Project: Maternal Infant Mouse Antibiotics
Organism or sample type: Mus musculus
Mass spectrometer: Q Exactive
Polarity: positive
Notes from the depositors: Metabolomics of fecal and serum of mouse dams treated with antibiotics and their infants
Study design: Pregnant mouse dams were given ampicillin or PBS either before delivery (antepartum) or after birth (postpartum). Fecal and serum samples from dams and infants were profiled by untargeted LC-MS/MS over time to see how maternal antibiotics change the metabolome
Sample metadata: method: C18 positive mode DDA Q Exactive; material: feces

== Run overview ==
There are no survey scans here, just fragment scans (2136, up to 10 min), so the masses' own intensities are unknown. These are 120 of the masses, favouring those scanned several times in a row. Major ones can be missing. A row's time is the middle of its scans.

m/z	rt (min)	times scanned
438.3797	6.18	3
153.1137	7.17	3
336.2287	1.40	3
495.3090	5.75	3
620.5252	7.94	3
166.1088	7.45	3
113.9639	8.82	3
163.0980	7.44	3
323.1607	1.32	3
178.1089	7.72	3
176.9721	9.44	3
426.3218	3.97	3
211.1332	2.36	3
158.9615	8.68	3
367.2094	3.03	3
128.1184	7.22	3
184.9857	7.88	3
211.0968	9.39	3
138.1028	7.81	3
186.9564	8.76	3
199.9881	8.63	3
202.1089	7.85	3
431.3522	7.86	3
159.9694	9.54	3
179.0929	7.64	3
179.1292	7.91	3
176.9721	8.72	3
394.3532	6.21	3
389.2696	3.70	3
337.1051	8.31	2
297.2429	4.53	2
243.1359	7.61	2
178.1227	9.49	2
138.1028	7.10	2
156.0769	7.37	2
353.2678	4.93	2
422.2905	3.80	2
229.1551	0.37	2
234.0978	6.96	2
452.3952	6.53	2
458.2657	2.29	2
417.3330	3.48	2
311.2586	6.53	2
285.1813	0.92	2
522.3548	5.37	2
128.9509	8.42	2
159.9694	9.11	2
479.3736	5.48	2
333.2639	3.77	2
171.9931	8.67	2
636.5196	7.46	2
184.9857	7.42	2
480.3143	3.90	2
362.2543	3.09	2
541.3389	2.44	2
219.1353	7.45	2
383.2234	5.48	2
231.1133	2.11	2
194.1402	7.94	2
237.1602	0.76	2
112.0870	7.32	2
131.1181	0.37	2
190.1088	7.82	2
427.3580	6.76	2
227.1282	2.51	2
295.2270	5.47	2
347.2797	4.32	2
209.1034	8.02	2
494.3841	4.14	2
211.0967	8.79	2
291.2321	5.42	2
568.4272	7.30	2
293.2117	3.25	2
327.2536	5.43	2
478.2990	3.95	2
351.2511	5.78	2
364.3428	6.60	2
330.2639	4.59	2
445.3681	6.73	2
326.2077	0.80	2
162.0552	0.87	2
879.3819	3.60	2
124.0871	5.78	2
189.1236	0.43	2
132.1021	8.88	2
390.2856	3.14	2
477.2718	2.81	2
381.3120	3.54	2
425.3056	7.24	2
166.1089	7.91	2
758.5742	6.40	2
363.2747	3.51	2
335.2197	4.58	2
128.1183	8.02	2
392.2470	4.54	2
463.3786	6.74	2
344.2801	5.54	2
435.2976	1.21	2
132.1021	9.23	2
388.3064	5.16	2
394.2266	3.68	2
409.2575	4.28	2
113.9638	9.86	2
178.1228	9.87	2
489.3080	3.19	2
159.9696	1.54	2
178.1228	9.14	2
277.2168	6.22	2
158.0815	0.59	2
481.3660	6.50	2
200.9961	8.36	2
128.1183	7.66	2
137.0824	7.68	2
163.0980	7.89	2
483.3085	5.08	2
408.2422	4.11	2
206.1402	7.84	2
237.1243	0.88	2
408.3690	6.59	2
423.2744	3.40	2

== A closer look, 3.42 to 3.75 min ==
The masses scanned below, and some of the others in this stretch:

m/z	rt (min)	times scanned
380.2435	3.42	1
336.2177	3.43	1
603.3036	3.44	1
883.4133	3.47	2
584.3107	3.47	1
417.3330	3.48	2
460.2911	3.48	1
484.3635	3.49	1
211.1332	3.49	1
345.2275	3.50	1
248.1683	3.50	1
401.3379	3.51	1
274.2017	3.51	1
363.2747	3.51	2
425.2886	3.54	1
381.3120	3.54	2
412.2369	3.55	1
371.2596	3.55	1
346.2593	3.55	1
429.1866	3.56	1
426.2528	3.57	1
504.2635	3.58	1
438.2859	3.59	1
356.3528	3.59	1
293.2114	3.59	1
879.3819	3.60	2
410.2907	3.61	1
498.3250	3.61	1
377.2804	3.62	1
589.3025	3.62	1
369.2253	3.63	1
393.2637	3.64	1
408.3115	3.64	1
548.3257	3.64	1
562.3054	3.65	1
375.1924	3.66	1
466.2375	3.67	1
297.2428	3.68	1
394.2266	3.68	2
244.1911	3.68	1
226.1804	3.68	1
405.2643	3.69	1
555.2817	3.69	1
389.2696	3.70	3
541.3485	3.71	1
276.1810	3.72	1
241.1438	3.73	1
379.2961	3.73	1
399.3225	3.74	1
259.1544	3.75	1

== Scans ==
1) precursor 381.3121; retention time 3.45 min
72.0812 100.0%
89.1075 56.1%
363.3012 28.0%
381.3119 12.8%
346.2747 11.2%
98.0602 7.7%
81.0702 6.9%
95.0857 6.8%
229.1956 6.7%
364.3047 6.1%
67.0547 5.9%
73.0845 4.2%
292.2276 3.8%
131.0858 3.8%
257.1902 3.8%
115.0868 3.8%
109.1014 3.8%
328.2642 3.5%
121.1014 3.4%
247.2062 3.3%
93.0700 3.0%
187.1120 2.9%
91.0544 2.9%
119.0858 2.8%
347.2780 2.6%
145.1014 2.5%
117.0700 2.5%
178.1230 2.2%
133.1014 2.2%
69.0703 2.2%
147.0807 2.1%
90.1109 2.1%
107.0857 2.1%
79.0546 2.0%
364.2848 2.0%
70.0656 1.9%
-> C22H41N2O3+; most likely C22H40N2O3 as [M+H]+. No structure assigned.
Fragment ions: 67.0547 C5H7+ | 72.0812 C4H10N+ | 81.0702 C6H9+ | 89.1075 C4H13N2+ | 95.0857 C7H11+ | 98.0602 C5H8NO+ | 346.2747 C22H36NO2+ | 363.3012 C22H39N2O2+ | 381.3119 C22H41N2O3+ (precursor)
Ranked candidates for C22H40N2O3 [M+H]+: CCCCCC(O)C=CC1CCC(=O)C1CCCCC(=O)NCCCCN (in silico), p=11% | something else, p=89%

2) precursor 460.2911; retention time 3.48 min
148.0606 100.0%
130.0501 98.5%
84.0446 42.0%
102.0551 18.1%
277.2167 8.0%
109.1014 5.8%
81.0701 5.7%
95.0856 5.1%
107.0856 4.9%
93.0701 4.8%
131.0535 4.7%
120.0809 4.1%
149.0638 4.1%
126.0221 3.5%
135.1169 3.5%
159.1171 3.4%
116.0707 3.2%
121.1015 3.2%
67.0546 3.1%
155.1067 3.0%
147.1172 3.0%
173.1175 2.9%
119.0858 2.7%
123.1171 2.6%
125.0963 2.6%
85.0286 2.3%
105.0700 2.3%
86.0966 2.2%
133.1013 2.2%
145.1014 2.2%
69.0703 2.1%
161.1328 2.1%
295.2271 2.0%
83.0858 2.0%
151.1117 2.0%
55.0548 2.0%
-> C23H42NO8+; most likely C23H41NO8 as [M+H]+. No structure assigned. Likely class: Carboxylic acids and derivatives.
Fragment ions: 81.0701 C6H9+ | 84.0446 C4H6NO+ | 93.0701 C7H9+ | 95.0856 C7H11+ | 102.0551 C4H8NO2+ | 107.0856 C8H11+ | 109.1014 C8H13+ | 120.0809 C8H10N+ | 130.0501 C5H8NO3+ | 148.0606 C5H10NO4+ | 277.2167 C18H29O2+

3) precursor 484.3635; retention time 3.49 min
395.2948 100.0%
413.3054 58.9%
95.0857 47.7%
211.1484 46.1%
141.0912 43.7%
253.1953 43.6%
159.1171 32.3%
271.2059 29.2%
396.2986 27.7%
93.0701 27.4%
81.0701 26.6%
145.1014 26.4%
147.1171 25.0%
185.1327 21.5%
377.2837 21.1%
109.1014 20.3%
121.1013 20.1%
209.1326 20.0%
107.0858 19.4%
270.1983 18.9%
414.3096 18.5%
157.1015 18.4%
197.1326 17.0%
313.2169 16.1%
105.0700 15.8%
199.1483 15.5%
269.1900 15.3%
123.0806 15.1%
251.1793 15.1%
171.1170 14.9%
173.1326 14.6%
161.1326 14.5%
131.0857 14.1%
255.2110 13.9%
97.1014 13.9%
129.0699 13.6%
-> C27H50NO6+; most likely C27H46O6 as [M+NH4]+. No structure assigned. Likely class: Steroids and steroid derivatives.
Fragment ions: 81.0701 C6H9+ | 93.0701 C7H9+ | 95.0857 C7H11+ | 97.1014 C7H13+ | 105.0700 C8H9+ | 107.0858 C8H11+ | 109.1014 C8H13+ | 123.0806 C8H11O+ | 129.0699 C10H9+ | 131.0857 C10H11+ | 141.0912 C8H13O2+ | 145.1014 C11H13+ | 147.1171 C11H15+ | 157.1015 C12H13+ | 159.1171 C12H15+ | 161.1326 C12H17+ | 171.1170 C13H15+ | 173.1326 C13H17+ | 185.1327 C14H17+ | 197.1326 C15H17+ | 199.1483 C15H19+ | 209.1326 C16H17+ | 211.1484 C16H19+ | 251.1793 C19H23+ | 253.1953 C19H25+ | 255.2110 C19H27+ | 395.2948 C27H39O2+ | 413.3054 C27H41O3+
Ranked candidates for C27H46O6 [M+NH4]+: CC(CCC(O)C(C)C1C(O)CC2C3C(O)CC4CC(O)CCC4(C)C3CCC21C)C(=O)O, p=6% | CC(CCCC(C)C1CCC2C3C(O)CC4CC(O)C(O)CC4(C)C3CC(O)C12C)C(=O)O, p=4% | CC(CCCC(C)C1C(O)CC2C3C(O)CC4CC(O)CCC4(C)C3CC(O)C21C)C(=O)O, p=3% | something else, p=87%

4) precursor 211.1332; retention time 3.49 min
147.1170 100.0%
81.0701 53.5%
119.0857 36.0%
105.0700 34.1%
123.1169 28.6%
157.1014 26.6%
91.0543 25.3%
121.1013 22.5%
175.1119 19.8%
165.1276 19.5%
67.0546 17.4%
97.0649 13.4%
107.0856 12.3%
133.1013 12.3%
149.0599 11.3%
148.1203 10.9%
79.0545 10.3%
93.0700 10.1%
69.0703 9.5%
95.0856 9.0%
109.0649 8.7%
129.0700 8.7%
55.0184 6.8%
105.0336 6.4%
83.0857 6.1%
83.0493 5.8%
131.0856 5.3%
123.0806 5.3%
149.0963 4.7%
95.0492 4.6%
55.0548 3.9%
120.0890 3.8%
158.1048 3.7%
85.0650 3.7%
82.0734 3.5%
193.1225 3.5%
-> Composition C12H19O3+; not identified further.
Fragment ions: 55.0184 C3H3O+ | 67.0546 C5H7+ | 69.0703 C5H9+ | 79.0545 C6H7+ | 81.0701 C6H9+ | 83.0493 C5H7O+ | 83.0857 C6H11+ | 91.0543 C7H7+ | 93.0700 C7H9+ | 95.0492 C6H7O+ | 95.0856 C7H11+ | 97.0649 C6H9O+ | 105.0336 C7H5O+ | 105.0700 C8H9+ | 107.0856 C8H11+ | 109.0649 C7H9O+ | 119.0857 C9H11+ | 123.0806 C8H11O+ | 123.1169 C9H15+ | 129.0700 C10H9+ | 131.0856 C10H11+ | 133.1013 C10H13+ | 147.1170 C11H15+ | 149.0599 C9H9O2+ | 149.0963 C10H13O+ | 157.1014 C12H13+ | 165.1276 C11H17O+ | 175.1119 C12H15O+

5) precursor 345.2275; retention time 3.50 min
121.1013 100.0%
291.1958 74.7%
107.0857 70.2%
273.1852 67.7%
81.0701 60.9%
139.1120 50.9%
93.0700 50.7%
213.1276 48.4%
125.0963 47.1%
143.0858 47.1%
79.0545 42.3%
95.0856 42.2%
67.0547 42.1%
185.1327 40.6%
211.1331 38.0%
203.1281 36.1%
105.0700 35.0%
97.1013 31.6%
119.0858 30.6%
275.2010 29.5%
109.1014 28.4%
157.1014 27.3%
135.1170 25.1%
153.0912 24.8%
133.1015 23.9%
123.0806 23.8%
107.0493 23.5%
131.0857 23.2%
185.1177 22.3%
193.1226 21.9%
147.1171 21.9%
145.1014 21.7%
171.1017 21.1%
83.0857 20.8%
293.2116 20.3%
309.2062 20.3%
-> C18H33O6+; most likely C18H32O6 as [M+H]+. No structure assigned.
Fragment ions: 67.0547 C5H7+ | 79.0545 C6H7+ | 81.0701 C6H9+ | 83.0857 C6H11+ | 93.0700 C7H9+ | 95.0856 C7H11+ | 97.1013 C7H13+ | 105.0700 C8H9+ | 107.0493 C7H7O+ | 107.0857 C8H11+ | 109.1014 C8H13+ | 119.0858 C9H11+ | 123.0806 C8H11O+ | 125.0963 C8H13O+ | 131.0857 C10H11+ | 133.1015 C10H13+ | 135.1170 C10H15+ | 139.1120 C9H15O+ | 143.0858 C11H11+ | 145.1014 C11H13+ | 147.1171 C11H15+ | 153.0912 C9H13O2+ | 157.1014 C12H13+ | 171.1017 C9H15O3+ | 185.1177 C10H17O3+ | 185.1327 C14H17+ | 203.1281 C10H19O4+ | 211.1331 C12H19O3+ | 213.1276 C15H17O+ | 273.1852 C18H25O2+ | 291.1958 C18H27O3+ | 309.2062 C18H29O4+
Ranked candidates for C18H32O6 [M+H]+: delta14-9-PhytoF, CCC(O)C=CC(O)C1CC(O)C(CCCCCCCC(=O)O)O1, p=13% | FA 18:2+4O, CCC(O)C1CC(O)C(C=CC(O)CCCCCCCC(=O)O)O1, p=8% | delta10-13-PhytoF, CCC1OC(C(O)C=CC(O)CCCCCCCC(=O)O)CC1O, p=6% | delta14-10-PhytoF, CCC(O)C=CC1OC(C(O)CCCCCCCC(=O)O)CC1O, p=4% | something else, p=69%

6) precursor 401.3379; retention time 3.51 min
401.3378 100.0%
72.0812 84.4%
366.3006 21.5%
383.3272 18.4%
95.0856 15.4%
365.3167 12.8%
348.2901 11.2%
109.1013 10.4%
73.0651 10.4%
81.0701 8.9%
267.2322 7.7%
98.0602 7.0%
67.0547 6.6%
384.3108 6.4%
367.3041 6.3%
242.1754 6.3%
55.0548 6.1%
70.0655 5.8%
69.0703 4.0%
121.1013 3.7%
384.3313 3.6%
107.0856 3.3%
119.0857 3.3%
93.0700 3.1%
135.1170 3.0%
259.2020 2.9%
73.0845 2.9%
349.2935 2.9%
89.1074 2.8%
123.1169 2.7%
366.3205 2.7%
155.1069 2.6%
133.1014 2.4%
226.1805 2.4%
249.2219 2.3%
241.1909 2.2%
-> C22H45N2O4+; most likely C22H44N2O4 as [M+H]+. No structure assigned.
Fragment ions: 55.0548 C4H7+ | 67.0547 C5H7+ | 69.0703 C5H9+ | 70.0655 C4H8N+ | 72.0812 C4H10N+ | 73.0651 C4H9O+ | 81.0701 C6H9+ | 95.0856 C7H11+ | 98.0602 C5H8NO+ | 109.1013 C8H13+ | 242.1754 C13H24NO3+ | 267.2322 C17H31O2+ | 348.2901 C22H38NO2+ | 365.3167 C22H41N2O2+ | 366.3006 C22H40NO3+ | 383.3272 C22H43N2O3+ | 384.3108 C22H42NO4+ | 401.3378 C22H45N2O4+ (precursor)

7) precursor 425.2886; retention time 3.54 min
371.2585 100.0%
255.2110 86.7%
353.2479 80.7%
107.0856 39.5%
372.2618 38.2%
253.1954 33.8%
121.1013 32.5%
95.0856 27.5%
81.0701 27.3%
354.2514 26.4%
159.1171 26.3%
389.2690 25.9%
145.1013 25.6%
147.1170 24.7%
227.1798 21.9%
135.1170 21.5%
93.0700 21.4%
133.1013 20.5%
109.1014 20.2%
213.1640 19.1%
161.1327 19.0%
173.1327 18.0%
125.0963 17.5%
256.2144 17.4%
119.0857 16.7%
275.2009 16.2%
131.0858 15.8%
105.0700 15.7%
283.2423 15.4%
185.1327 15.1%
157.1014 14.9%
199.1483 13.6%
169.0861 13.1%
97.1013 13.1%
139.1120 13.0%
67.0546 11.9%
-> C24H41O6+; most likely C24H40O6 as [M+H]+. No structure assigned. Likely class: Steroids and steroid derivatives.
Fragment ions: 67.0546 C5H7+ | 81.0701 C6H9+ | 93.0700 C7H9+ | 95.0856 C7H11+ | 97.1013 C7H13+ | 105.0700 C8H9+ | 107.0856 C8H11+ | 109.1014 C8H13+ | 119.0857 C9H11+ | 125.0963 C8H13O+ | 131.0858 C10H11+ | 133.1013 C10H13+ | 135.1170 C10H15+ | 139.1120 C9H15O+ | 145.1013 C11H13+ | 147.1170 C11H15+ | 157.1014 C12H13+ | 159.1171 C12H15+ | 161.1327 C12H17+ | 169.0861 C9H13O3+ | 173.1327 C13H17+ | 185.1327 C14H17+ | 199.1483 C15H19+ | 213.1640 C16H21+ | 227.1798 C17H23+ | 275.2009 C18H27O2+ | 283.2423 C21H31+ | 353.2479 C24H33O2+ | 371.2585 C24H35O3+ | 389.2690 C24H37O4+

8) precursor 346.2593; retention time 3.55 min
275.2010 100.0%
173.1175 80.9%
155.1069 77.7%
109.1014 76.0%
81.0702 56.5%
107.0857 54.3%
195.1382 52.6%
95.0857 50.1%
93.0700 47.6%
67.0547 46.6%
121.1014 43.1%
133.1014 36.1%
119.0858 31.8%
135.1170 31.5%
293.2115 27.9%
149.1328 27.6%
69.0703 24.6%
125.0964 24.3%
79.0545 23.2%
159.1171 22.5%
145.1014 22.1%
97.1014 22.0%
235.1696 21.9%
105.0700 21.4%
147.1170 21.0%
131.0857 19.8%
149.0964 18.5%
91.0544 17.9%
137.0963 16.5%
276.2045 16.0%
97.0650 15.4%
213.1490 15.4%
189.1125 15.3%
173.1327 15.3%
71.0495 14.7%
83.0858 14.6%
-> C18H36NO5+; most likely C18H32O5 as [M+NH4]+. No structure assigned. Likely class: Fatty Acyls.
Fragment ions: 67.0547 C5H7+ | 69.0703 C5H9+ | 71.0495 C4H7O+ | 79.0545 C6H7+ | 81.0702 C6H9+ | 83.0858 C6H11+ | 91.0544 C7H7+ | 93.0700 C7H9+ | 95.0857 C7H11+ | 97.0650 C6H9O+ | 97.1014 C7H13+ | 105.0700 C8H9+ | 107.0857 C8H11+ | 109.1014 C8H13+ | 119.0858 C9H11+ | 125.0964 C8H13O+ | 131.0857 C10H11+ | 133.1014 C10H13+ | 135.1170 C10H15+ | 137.0963 C9H13O+ | 145.1014 C11H13+ | 147.1170 C11H15+ | 149.0964 C10H13O+ | 149.1328 C11H17+ | 155.1069 C9H15O2+ | 159.1171 C12H15+ | 173.1175 C9H17O3+ | 173.1327 C13H17+ | 189.1125 C9H17O4+ | 213.1490 C12H21O3+ | 235.1696 C15H23O2+ | 275.2010 C18H27O2+ | 293.2115 C18H29O3+

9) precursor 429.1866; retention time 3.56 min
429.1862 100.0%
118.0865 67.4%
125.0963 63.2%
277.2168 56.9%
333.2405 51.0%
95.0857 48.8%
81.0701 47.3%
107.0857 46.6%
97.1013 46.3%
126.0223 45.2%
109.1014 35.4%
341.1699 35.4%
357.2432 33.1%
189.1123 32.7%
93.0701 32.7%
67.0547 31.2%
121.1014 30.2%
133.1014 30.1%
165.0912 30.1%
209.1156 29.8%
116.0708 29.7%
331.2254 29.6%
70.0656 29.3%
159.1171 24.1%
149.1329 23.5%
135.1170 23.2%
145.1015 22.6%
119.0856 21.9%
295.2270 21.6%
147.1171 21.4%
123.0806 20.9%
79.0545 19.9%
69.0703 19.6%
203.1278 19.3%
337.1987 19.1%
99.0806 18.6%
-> Best ion formula, uncertain: C18H34N2NaO4S2+. Another ion of the same compound would help confirm this.
Fragment ions: 67.0547 C5H7+ | 69.0703 C5H9+ | 70.0656 C4H8N+ | 79.0545 C6H7+ | 81.0701 C6H9+ | 93.0701 C7H9+ | 95.0857 C7H11+ | 97.1013 C7H13+ | 99.0806 C6H11O+ | 107.0857 C8H11+ | 109.1014 C8H13+ | 116.0708 C5H10NO2+ | 118.0865 C5H12NO2+ | 119.0856 C9H11+ | 123.0806 C8H11O+ | 125.0963 C8H13O+ | 126.0223 C2H8NO3S+ | 133.1014 C10H13+ | 135.1170 C10H15+ | 145.1015 C11H13+ | 147.1171 C11H15+ | 149.1329 C11H17+ | 159.1171 C12H15+ | 165.0912 C10H13O2+ | 189.1123 C9H17O4+ | 203.1278 C10H19O4+ | 209.1156 C10H18NaO3+ | 337.1987 C15H33N2O2S2+ | 341.1699 C15H30N2NaOS2+ | 429.1862 C18H34N2NaO4S2+ (precursor)

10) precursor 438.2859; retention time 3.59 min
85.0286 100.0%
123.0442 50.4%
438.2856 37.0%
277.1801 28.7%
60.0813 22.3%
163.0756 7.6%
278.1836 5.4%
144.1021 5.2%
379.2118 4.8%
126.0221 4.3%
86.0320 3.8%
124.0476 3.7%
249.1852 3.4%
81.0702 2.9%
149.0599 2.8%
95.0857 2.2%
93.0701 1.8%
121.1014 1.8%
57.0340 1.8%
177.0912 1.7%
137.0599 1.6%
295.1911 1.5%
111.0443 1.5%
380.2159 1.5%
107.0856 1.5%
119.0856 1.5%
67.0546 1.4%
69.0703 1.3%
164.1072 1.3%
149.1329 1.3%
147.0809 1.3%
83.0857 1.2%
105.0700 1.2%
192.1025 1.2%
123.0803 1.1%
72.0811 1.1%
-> acylcarnitine; CAR 17:4;O2; C24H39NO6; [M+H]+.
Fragment ions: 60.0813 C3H10N+ | 85.0286 C4H5O2+ | 123.0442 C7H7O2+ | 144.1021 C7H14NO2+ | 163.0756 C10H11O2+ | 277.1801 C17H25O3+ | 379.2118 C21H31O6+ | 438.2856 C24H40NO6+ (precursor)

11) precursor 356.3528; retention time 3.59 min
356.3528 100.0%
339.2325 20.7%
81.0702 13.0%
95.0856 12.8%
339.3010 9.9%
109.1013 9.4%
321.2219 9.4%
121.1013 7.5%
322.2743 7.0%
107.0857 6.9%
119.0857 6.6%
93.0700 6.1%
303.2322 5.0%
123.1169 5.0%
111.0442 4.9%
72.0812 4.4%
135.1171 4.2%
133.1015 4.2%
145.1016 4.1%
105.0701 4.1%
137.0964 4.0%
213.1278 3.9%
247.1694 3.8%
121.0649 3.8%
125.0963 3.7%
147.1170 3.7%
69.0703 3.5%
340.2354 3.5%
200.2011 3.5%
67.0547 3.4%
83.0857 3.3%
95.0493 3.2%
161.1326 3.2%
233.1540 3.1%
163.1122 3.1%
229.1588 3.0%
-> Best ion formula, uncertain: C22H46NO2+. The call may need more than this one scan.
Fragment ions: 67.0547 C5H7+ | 69.0703 C5H9+ | 72.0812 C4H10N+ | 81.0702 C6H9+ | 83.0857 C6H11+ | 93.0700 C7H9+ | 95.0493 C6H7O+ | 95.0856 C7H11+ | 105.0701 C8H9+ | 107.0857 C8H11+ | 109.1013 C8H13+ | 119.0857 C9H11+ | 123.1169 C9H15+ | 125.0963 C8H13O+ | 133.1015 C10H13+ | 135.1171 C10H15+ | 137.0964 C9H13O+ | 147.1170 C11H15+ | 161.1326 C12H17+ | 200.2011 C12H26NO+ | 356.3528 C22H46NO2+ (precursor)

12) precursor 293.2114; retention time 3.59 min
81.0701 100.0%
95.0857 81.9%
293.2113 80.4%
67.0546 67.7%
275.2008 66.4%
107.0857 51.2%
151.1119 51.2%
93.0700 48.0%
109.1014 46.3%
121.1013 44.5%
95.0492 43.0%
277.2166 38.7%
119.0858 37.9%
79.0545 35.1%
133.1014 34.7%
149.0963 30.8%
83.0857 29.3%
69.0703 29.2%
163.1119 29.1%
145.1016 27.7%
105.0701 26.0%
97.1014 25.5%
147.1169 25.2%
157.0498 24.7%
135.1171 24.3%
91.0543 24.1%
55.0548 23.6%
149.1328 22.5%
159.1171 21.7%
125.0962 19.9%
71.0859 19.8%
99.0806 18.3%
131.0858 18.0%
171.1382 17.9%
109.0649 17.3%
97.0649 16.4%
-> Elutes with scan 8, and the two masses fit one molecule, C18H32O5, as [M+NH4]+ there and [M+H-2H2O]+ here. That would make the ion C18H29O3+.
Fragment ions: 55.0548 C4H7+ | 67.0546 C5H7+ | 69.0703 C5H9+ | 71.0859 C5H11+ | 79.0545 C6H7+ | 81.0701 C6H9+ | 83.0857 C6H11+ | 91.0543 C7H7+ | 93.0700 C7H9+ | 95.0492 C6H7O+ | 95.0857 C7H11+ | 97.0649 C6H9O+ | 97.1014 C7H13+ | 99.0806 C6H11O+ | 105.0701 C8H9+ | 107.0857 C8H11+ | 109.0649 C7H9O+ | 109.1014 C8H13+ | 119.0858 C9H11+ | 125.0962 C8H13O+ | 131.0858 C10H11+ | 133.1014 C10H13+ | 135.1171 C10H15+ | 145.1016 C11H13+ | 147.1169 C11H15+ | 149.0963 C10H13O+ | 149.1328 C11H17+ | 151.1119 C10H15O+ | 159.1171 C12H15+ | 163.1119 C11H15O+ | 171.1382 C10H19O2+ | 275.2008 C18H27O2+ | 293.2113 C18H29O3+ (precursor)

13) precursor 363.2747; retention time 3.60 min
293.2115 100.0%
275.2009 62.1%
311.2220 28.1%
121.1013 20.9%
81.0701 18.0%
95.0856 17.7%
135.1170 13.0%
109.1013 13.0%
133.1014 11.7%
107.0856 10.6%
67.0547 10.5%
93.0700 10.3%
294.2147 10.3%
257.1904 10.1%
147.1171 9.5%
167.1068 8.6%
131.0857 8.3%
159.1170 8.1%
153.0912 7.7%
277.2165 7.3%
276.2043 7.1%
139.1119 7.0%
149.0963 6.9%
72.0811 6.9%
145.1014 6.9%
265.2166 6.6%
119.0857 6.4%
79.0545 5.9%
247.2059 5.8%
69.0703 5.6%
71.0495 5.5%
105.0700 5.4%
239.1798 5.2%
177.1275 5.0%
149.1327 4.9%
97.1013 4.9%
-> Best ion formula, uncertain: C19H39O6+.
Fragment ions: 67.0547 C5H7+ | 69.0703 C5H9+ | 71.0495 C4H7O+ | 79.0545 C6H7+ | 81.0701 C6H9+ | 93.0700 C7H9+ | 95.0856 C7H11+ | 97.1013 C7H13+ | 105.0700 C8H9+ | 107.0856 C8H11+ | 109.1013 C8H13+ | 119.0857 C9H11+ | 131.0857 C10H11+ | 133.1014 C10H13+ | 135.1170 C10H15+ | 139.1119 C9H15O+ | 145.1014 C11H13+ | 147.1171 C11H15+ | 149.0963 C10H13O+ | 149.1327 C11H17+ | 153.0912 C9H13O2+ | 159.1170 C12H15+ | 167.1068 C10H15O2+ | 177.1275 C12H17O+ | 247.2059 C17H27O+ | 265.2166 C17H29O2+ | 275.2009 C18H27O2+ | 277.2165 C18H29O2+ | 293.2115 C18H29O3+ | 311.2220 C18H31O4+

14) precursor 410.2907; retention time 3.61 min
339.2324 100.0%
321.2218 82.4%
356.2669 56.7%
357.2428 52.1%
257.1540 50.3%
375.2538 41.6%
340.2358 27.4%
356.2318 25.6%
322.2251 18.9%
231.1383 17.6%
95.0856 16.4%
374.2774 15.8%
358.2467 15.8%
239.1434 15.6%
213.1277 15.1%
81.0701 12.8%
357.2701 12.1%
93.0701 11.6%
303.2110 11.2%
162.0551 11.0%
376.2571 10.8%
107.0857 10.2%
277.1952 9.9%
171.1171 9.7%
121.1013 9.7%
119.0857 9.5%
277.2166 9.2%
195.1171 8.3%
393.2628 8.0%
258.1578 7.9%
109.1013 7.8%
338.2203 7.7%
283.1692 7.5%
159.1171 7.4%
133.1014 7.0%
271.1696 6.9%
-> C23H40NO5+; most likely C23H36O5 as [M+NH4]+. No structure assigned. Likely class: Steroids and steroid derivatives.
Fragment ions: 81.0701 C6H9+ | 93.0701 C7H9+ | 95.0856 C7H11+ | 107.0857 C8H11+ | 109.1013 C8H13+ | 119.0857 C9H11+ | 133.1014 C10H13+ | 159.1171 C12H15+ | 162.0551 C9H8NO2+ | 171.1171 C13H15+ | 195.1171 C15H15+ | 213.1277 C15H17O+ | 277.1952 C21H25+ | 277.2166 C18H29O2+ | 321.2218 C23H29O+ | 339.2324 C23H31O2+ | 357.2428 C23H33O3+ | 375.2538 C23H35O4+
Ranked candidates for C23H36O5 [M+NH4]+: CC(CC(=O)O)C1CCC2C3C(=O)CC4CC(O)CCC4(C)C3CC(O)C12C, p=25% | CC12CCC(O)CC1CC(=O)C1C2CC(O)C2(C)C(CCCC(=O)O)CCC12, p=7% | CCCC1(C(O)CC=CC2C(O)CC(=O)C2CC=CCCCC(=O)O)CCC1, p=6% | CC(CCC(=O)O)C1CCC2C3C(O)CC4CC(O)CCC4(C)C3CC3OC312, p=3% | something else, p=59%

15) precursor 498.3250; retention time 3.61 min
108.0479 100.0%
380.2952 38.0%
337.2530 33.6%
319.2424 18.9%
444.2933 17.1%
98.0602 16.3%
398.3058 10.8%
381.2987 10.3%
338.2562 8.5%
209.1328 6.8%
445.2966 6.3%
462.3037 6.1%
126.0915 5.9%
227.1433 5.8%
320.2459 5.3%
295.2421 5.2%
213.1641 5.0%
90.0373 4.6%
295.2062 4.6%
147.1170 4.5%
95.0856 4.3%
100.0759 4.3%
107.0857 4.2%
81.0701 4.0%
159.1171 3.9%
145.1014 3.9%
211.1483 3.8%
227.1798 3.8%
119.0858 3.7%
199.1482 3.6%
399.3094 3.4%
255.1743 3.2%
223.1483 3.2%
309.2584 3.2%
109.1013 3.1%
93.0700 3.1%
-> Tentatively CC(CCC(=O)NCCS(C)=O)C1CCC2C3C(O)CC4CC(O)CCC4(C)C3CC(O)C12C (C27H47NO5S, [M+H]+). Likely class: Steroids and steroid derivatives.
Fragment ions: 81.0701 C6H9+ | 90.0373 C3H8NS+ | 95.0856 C7H11+ | 98.0602 C5H8NO+ | 100.0759 C5H10NO+ | 107.0857 C8H11+ | 108.0479 C3H10NOS+ | 126.0915 C7H12NO+ | 147.1170 C11H15+ | 209.1328 C16H17+ | 213.1641 C16H21+ | 227.1433 C16H19O+ | 319.2424 C24H31+ | 337.2530 C24H33O+ | 380.2952 C26H38NO+ | 398.3058 C26H40NO2+ | 444.2933 C27H42NO2S+ | 462.3037 C27H44NO3S+
Ranked candidates for C27H47NO5S [M+H]+: CC(CCC(=O)NCCS(C)=O)C1CCC2C3C(O)CC4CC(O)CCC4(C)C3CC(O)C12C, p=56% | something else, p=44%

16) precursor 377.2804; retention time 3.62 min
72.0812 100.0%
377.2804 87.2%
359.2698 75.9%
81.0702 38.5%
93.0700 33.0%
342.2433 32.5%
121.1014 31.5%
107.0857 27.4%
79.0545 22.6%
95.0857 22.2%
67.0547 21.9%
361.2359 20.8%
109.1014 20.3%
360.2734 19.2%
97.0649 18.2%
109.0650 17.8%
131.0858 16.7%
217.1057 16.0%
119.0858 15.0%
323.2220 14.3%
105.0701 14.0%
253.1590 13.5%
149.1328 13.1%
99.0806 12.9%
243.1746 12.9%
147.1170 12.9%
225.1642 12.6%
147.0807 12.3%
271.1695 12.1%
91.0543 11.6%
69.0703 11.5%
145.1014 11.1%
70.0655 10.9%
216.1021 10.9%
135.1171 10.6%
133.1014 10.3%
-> Best ion formula, uncertain: C22H37N2O3+.
Fragment ions: 67.0547 C5H7+ | 69.0703 C5H9+ | 70.0655 C4H8N+ | 72.0812 C4H10N+ | 79.0545 C6H7+ | 81.0702 C6H9+ | 91.0543 C7H7+ | 93.0700 C7H9+ | 95.0857 C7H11+ | 97.0649 C6H9O+ | 99.0806 C6H11O+ | 105.0701 C8H9+ | 107.0857 C8H11+ | 109.0650 C7H9O+ | 109.1014 C8H13+ | 119.0858 C9H11+ | 131.0858 C10H11+ | 133.1014 C10H13+ | 135.1171 C10H15+ | 145.1014 C11H13+ | 147.0807 C10H11O+ | 147.1170 C11H15+ | 149.1328 C11H17+ | 243.1746 C17H23O+ | 342.2433 C22H32NO2+ | 359.2698 C22H35N2O2+ | 377.2804 C22H37N2O3+ (precursor)

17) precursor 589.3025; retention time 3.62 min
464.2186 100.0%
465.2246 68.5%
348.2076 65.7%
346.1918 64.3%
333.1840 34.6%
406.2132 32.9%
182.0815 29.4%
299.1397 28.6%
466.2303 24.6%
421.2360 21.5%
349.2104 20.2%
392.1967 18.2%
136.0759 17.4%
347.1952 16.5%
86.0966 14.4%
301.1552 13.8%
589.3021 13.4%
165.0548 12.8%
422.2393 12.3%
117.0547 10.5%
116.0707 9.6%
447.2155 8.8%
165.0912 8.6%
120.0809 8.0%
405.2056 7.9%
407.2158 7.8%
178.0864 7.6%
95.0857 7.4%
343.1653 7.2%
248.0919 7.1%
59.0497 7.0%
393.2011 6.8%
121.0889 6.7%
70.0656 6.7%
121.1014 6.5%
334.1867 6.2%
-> C33H41N4O6+; most likely C33H40N4O6 as [M+H]+. No structure assigned. Likely class: Tetrapyrroles and derivatives.
Fragment ions: 59.0497 C3H7O+ | 70.0656 C4H8N+ | 86.0966 C5H12N+ | 95.0857 C7H11+ | 116.0707 C5H10NO2+ | 117.0547 C5H9O3+ | 120.0809 C8H10N+ | 136.0759 C8H10NO+ | 165.0548 C9H9O3+ | 165.0912 C10H13O2+ | 178.0864 C10H12NO2+ | 182.0815 C9H12NO3+ | 248.0919 C13H14NO4+ | 299.1397 C17H19N2O3+ | 301.1552 C17H21N2O3+ | 333.1840 C21H23N3O+• | 343.1653 C19H23N2O4+ | 346.1918 C22H24N3O+ | 348.2076 C22H26N3O+ | 392.1967 C23H26N3O3+ | 406.2132 C24H28N3O3+ | 421.2360 C25H31N3O3+• | 464.2186 C26H30N3O5+ | 589.3021 C33H41N4O6+ (precursor)
Ranked candidates for C33H40N4O6 [M+H]+: CC=C1C(=CC2=NC(=Cc3[nH]c(CC4NC(=O)C(CC)=C4C)c(C)c3CCC(=O)O)C(CCC(=O)O)=C2C)NC(=O)C1C (in silico), p=10% | something else, p=90%

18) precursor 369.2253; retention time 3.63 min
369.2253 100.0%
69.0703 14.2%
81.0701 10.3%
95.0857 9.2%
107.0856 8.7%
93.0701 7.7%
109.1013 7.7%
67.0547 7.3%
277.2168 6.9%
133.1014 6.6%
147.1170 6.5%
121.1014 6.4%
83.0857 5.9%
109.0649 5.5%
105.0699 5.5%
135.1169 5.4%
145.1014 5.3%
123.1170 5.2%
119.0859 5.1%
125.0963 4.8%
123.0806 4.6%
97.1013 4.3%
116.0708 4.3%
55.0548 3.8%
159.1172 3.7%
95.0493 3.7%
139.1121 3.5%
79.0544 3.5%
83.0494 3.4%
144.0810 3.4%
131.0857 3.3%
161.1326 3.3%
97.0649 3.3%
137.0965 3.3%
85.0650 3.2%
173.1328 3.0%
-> C18H34NaO6+; most likely C18H34O6 as [M+Na]+. No structure assigned. Another ion of the same compound would help confirm this.
Fragment ions: 55.0548 C4H7+ | 67.0547 C5H7+ | 69.0703 C5H9+ | 79.0544 C6H7+ | 81.0701 C6H9+ | 83.0494 C5H7O+ | 83.0857 C6H11+ | 85.0650 C5H9O+ | 93.0701 C7H9+ | 95.0493 C6H7O+ | 95.0857 C7H11+ | 97.0649 C6H9O+ | 97.1013 C7H13+ | 105.0699 C8H9+ | 107.0856 C8H11+ | 109.0649 C7H9O+ | 109.1013 C8H13+ | 119.0859 C9H11+ | 123.0806 C8H11O+ | 123.1170 C9H15+ | 125.0963 C8H13O+ | 131.0857 C10H11+ | 133.1014 C10H13+ | 135.1169 C10H15+ | 137.0965 C9H13O+ | 139.1121 C9H15O+ | 145.1014 C11H13+ | 147.1170 C11H15+ | 159.1172 C12H15+ | 161.1326 C12H17+ | 173.1328 C13H17+ | 277.2168 C18H29O2+ | 369.2253 C18H34NaO6+ (precursor)

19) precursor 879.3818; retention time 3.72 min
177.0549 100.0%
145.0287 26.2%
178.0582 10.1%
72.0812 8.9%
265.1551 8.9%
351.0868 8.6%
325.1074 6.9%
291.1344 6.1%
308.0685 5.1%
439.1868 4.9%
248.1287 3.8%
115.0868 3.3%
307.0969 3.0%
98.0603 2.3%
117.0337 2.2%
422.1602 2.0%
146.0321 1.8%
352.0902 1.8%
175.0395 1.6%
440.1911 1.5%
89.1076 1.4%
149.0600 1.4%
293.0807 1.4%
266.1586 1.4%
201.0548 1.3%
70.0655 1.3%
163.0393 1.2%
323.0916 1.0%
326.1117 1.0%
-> Best ion formula, uncertain: C48H55N4O12+.
Fragment ions: 72.0812 C4H10N+ | 145.0287 C9H5O2+ | 177.0549 C10H9O3+ | 265.1551 C14H21N2O3+ | 291.1344 C15H19N2O4+ | 325.1074 C19H17O5+ | 351.0868 C20H15O6+ | 439.1868 C24H27N2O6+

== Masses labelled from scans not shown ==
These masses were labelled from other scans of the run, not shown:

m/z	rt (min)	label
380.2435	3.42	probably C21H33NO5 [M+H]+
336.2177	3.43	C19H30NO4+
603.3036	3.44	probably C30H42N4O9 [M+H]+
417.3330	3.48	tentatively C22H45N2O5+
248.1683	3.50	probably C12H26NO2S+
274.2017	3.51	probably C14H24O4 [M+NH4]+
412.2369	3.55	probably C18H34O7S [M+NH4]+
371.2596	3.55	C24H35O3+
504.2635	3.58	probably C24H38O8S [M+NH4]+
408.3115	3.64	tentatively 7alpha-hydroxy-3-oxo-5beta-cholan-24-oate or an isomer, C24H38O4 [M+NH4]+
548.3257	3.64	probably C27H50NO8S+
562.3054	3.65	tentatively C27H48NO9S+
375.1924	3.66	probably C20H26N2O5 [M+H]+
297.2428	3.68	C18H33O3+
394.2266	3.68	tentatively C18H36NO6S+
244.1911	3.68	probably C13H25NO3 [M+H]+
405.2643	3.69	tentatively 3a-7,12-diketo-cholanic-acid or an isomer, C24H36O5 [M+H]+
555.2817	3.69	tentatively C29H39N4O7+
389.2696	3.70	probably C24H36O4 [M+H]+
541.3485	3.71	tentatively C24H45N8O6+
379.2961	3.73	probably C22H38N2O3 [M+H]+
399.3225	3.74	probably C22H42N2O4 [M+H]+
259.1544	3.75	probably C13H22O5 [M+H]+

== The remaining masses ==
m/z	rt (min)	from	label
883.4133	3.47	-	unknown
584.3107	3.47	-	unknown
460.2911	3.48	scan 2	probably C23H41NO8 [M+H]+
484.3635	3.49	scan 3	probably C27H46O6 [M+NH4]+
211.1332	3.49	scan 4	C12H19O3+
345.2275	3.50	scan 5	probably C18H32O6 [M+H]+
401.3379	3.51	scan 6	probably C22H44N2O4 [M+H]+
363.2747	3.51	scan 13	tentatively C19H39O6+
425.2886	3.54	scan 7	probably C24H40O6 [M+H]+
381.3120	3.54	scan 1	probably C22H40N2O3 [M+H]+
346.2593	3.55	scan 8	probably C18H32O5 [M+NH4]+
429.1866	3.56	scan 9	tentatively C18H34N2NaO4S2+
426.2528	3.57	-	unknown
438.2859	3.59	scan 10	CAR 17:4;O2, C24H39NO6 [M+H]+
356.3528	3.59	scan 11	tentatively C22H46NO2+
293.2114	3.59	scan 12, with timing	probably [M+H-2H2O]+ of the molecule that gives 346.2593 (C18H32O5)
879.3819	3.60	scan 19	tentatively C48H55N4O12+
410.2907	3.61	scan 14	probably C23H36O5 [M+NH4]+
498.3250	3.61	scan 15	tentatively CC(CCC(=O)NCCS(C)=O)C1CCC2C3C(O)CC4CC(O)CCC4(C)C3CC(O)C12C, C27H47NO5S [M+H]+
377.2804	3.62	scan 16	tentatively C22H37N2O3+
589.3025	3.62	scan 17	probably C33H40N4O6 [M+H]+
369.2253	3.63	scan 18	probably C18H34O6 [M+Na]+
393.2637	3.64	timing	probably [M+H]+ of the molecule that gives 410.2907 (C23H36O5)
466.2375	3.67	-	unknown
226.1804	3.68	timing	probably [M+H-H2O]+ of the molecule that gives 244.1911 (C13H25NO3)
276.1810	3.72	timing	probably [M+NH4]+ of the molecule that gives 259.1544 (C13H22O5)
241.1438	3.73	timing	probably [M+H-H2O]+ of the molecule that gives 259.1544 (C13H22O5)

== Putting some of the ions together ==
- At 3.55 min, 2 masses probably come from one molecule, C18H32O5: 346.2593 [M+NH4]+ and 293.2114 [M+H-2H2O]+.
- At 3.61 min, 2 masses probably come from one molecule, C23H36O5: 410.2907 [M+NH4]+ and 393.2637 [M+H]+.
- At 3.68 min, 2 masses probably come from one molecule, C13H25NO3: 244.1911 [M+H]+ and 226.1804 [M+H-H2O]+.
- At 3.75 min, 3 masses probably come from one molecule, C13H22O5: 259.1544 [M+H]+, 276.1810 [M+NH4]+ and 241.1438 [M+H-H2O]+.